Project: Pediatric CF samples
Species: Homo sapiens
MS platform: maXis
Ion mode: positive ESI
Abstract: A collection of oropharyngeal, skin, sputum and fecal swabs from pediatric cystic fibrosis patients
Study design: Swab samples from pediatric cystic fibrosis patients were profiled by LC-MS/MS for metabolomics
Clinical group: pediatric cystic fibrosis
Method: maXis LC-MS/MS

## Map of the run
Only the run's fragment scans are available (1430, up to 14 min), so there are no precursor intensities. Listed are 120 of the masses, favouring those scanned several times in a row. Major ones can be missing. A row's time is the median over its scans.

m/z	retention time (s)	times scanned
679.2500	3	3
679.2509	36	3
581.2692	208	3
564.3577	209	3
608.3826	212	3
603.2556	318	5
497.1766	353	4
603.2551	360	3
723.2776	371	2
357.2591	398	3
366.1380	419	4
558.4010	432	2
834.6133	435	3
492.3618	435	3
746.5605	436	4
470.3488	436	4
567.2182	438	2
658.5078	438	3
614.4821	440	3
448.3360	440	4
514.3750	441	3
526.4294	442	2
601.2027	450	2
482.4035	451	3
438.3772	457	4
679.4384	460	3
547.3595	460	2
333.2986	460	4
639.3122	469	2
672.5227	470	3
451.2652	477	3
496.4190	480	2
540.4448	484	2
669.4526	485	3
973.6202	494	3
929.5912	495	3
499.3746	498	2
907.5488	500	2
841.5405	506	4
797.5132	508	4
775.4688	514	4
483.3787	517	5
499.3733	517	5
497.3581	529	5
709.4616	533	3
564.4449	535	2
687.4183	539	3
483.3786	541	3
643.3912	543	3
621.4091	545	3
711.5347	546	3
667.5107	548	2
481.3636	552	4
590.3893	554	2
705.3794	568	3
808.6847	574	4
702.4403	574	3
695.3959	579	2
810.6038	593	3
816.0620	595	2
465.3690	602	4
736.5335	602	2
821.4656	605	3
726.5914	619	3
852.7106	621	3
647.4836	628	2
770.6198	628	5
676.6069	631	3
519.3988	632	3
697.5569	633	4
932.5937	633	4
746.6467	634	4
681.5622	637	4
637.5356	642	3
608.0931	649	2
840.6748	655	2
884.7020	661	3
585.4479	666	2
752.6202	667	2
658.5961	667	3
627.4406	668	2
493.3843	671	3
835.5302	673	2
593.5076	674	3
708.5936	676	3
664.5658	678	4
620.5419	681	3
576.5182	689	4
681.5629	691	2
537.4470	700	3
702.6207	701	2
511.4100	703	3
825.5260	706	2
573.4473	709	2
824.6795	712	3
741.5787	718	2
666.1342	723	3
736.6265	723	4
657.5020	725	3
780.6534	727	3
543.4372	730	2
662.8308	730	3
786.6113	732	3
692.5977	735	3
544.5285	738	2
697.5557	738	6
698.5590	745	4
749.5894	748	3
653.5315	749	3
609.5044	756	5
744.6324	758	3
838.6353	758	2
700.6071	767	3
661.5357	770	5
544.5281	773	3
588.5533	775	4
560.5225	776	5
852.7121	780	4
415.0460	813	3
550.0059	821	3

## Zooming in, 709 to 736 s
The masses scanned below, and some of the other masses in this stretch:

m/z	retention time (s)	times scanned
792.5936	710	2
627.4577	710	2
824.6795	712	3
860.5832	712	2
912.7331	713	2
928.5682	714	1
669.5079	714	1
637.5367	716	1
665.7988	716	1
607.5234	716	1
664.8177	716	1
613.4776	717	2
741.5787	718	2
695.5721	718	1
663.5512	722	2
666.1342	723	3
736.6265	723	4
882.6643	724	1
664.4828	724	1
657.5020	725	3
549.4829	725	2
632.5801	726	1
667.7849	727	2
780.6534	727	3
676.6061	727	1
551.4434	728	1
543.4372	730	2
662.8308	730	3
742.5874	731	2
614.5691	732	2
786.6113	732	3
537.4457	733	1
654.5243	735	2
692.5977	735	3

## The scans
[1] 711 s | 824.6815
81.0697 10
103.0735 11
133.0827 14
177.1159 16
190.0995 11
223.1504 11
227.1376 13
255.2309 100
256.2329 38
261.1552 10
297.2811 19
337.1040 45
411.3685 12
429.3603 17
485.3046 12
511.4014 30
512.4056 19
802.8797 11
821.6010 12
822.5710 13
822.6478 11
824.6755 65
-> By mass alone: 81.0697 C6H9+.

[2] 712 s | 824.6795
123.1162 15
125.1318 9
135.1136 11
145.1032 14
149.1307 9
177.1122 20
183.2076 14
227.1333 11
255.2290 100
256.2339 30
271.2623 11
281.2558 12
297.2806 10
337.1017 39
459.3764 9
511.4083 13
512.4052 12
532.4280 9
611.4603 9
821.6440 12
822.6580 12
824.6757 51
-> By mass alone: 125.1318 C9H17+, 123.1162 C9H15+.

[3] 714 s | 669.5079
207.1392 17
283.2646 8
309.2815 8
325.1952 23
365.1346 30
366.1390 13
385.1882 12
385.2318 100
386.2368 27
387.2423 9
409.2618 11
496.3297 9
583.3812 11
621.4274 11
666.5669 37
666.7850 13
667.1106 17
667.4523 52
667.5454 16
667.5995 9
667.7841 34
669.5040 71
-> Ion formula probably C42H69O6+. A better scan would help confirm this. Some main peaks are unassigned, so the spectrum may be mixed.

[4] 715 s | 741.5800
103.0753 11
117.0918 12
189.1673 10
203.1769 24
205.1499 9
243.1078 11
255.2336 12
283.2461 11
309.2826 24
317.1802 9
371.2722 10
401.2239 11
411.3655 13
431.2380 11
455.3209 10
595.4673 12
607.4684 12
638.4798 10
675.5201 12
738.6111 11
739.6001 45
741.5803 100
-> By mass alone: 103.0753 C5H11O2+.

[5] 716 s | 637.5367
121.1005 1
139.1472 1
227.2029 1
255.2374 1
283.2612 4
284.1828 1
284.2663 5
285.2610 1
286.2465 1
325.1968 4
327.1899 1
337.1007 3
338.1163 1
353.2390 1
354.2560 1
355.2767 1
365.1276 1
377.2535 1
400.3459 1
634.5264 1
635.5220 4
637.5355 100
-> Ion formula probably C39H73O6+. A better scan would help confirm this.

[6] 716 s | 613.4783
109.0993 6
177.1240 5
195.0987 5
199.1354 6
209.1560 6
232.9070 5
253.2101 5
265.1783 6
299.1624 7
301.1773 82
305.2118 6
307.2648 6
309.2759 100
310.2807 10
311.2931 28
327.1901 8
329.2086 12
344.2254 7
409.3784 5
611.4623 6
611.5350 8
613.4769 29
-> Ion formula probably C39H65O5+. A better scan would help confirm this. Confidence 0.81.
Peak assignments:
  613.4769 C39H65O5+ (precursor)
  329.2086 C21H29O3+
  311.2931 C20H39O2+
  305.2118 C19H29O3+
  301.1773 C19H25O3+
  299.1624 C19H23O3+
  265.1783 C16H25O3+

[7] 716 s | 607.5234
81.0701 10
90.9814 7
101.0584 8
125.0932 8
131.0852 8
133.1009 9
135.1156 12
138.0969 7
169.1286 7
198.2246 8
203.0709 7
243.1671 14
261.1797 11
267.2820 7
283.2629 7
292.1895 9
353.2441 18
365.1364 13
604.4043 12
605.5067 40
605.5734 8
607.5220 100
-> By mass alone: 135.1156 C10H15+, 133.1009 C10H13+, 131.0852 C10H11+, 81.0701 C6H9+.

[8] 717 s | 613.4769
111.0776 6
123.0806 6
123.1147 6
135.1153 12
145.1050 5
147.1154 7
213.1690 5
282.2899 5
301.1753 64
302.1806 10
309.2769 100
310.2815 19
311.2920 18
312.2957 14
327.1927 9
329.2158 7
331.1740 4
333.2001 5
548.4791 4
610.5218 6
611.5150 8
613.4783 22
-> Ion formula probably C39H65O5+. A better scan would help confirm this. Confidence 0.78.
Peak assignments:
  613.4783 C39H65O5+ (precursor)
  311.2920 C20H39O2+
  309.2769 C20H37O2+
  123.0806 C8H11O+

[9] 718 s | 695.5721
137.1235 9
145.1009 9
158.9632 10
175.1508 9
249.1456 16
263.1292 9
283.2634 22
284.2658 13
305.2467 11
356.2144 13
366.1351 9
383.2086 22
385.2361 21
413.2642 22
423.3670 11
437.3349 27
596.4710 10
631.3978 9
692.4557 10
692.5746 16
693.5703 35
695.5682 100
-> By mass alone: 145.1009 C11H13+.

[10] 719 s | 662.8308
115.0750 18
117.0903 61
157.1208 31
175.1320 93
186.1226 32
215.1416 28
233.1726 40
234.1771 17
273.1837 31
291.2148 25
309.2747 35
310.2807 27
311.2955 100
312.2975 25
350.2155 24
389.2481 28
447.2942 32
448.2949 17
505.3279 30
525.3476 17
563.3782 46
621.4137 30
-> By mass alone: 115.0750 C6H11O2+.

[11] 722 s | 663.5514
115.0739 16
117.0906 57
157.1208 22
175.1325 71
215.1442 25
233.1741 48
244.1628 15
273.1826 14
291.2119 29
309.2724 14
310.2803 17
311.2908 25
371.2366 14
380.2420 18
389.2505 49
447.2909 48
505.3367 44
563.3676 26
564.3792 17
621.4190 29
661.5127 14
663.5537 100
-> Ion formula probably C41H75O6+. A better scan would help confirm this. Some main peaks are unassigned, so the spectrum may be mixed.

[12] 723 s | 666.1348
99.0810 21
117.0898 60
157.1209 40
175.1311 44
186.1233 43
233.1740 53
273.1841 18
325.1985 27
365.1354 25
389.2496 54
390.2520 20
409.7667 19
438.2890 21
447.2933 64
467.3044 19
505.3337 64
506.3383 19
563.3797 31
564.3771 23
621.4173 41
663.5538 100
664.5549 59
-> By mass alone: 99.0810 C6H11O+.

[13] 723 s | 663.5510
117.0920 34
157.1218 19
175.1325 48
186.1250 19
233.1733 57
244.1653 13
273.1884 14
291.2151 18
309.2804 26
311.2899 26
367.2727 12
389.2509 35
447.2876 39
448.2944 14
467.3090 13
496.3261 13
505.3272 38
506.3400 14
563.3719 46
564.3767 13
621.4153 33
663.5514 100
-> Ion formula probably C41H75O6+. A better scan would help confirm this. Some main peaks are unassigned, so the spectrum may be mixed.

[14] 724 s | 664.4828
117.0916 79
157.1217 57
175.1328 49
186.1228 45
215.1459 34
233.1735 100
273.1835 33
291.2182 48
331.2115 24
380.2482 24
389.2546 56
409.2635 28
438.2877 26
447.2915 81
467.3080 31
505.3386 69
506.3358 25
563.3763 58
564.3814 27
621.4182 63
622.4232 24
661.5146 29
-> No confident match or formula.

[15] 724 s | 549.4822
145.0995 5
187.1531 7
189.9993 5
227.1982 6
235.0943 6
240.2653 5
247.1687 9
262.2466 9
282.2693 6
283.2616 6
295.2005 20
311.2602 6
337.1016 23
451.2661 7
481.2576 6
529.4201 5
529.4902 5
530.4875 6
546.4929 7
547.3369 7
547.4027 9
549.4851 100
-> Ion formula probably C33H66NaO4+. This ion alone may not settle the call.

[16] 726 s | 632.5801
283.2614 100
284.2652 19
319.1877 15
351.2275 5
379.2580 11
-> [M+NH4]+ of C37H74O6; a weak lead is CCCCCCCCCCCCCCCC(=O)OCCOCCOCCOCCOCCCCCCCCCCCCC or something close to it. Confidence 0.51.
Possible structures for C37H74O6 [M+NH4]+ (probability):
  CCCCCCCCCCCCCCCC(=O)OCCOCCOCCOCCOCCCCCCCCCCCCC, p=0.39
  other, p=0.61
Peak assignments:
  283.2614 C18H35O2+

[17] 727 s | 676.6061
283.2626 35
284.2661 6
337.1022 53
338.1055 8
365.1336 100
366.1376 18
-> Ion formula probably C39H82NO7+.

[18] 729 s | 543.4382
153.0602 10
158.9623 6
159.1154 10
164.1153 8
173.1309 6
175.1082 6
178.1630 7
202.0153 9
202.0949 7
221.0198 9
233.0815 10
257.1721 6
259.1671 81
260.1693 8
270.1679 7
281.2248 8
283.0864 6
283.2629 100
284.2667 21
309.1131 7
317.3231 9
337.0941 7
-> Ion formula probably C35H59O4+.

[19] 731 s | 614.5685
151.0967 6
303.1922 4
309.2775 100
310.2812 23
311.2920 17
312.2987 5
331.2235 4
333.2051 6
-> Likely formula C37H72O5 ([M+NH4]+, ion C37H76NO5+). Confidence 0.79.
Peak assignments:
  311.2920 C20H39O2+
  309.2775 C20H37O2+
  151.0967 C6H15O4+

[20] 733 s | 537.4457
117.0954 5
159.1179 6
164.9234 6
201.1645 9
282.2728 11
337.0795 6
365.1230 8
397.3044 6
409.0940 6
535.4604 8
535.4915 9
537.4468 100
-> Ion formula probably C31H62NaO5+. This ion alone may not settle the call.

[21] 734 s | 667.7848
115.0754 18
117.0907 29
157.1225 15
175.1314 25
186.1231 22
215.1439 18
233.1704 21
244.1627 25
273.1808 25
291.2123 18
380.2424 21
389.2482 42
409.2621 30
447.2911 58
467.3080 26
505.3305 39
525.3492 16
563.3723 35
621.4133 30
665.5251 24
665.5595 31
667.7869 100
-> By mass alone: 157.1225 C9H17O2+, 117.0907 C6H13O2+, 115.0754 C6H11O2+.

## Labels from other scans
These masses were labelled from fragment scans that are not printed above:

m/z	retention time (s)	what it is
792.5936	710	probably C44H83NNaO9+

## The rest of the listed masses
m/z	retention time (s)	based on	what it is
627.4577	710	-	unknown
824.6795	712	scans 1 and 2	unknown
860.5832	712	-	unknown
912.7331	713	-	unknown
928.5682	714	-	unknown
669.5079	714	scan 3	tentatively C42H69O6+ (the spectrum may be mixed)
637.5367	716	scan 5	tentatively C39H73O6+
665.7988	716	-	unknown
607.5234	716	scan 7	unknown
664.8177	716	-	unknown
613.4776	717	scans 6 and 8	tentatively C39H65O5+
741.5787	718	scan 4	unknown
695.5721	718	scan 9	unknown
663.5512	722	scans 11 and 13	tentatively C41H75O6+ (the spectrum may be mixed)
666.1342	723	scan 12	unknown
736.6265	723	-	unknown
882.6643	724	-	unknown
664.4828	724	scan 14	unknown
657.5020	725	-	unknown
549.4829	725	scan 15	tentatively C33H66NaO4+
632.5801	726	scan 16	tentatively CCCCCCCCCCCCCCCC(=O)OCCOCCOCCOCCOCCCCCCCCCCCCC or an isomer, C37H74O6 [M+NH4]+, usually a lab contaminant
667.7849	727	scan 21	unknown
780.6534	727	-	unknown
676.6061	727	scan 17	tentatively C39H82NO7+
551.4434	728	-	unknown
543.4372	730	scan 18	tentatively C35H59O4+
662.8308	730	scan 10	unknown
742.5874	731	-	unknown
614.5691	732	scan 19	probably C37H72O5 [M+NH4]+
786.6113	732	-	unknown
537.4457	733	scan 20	tentatively C31H62NaO5+
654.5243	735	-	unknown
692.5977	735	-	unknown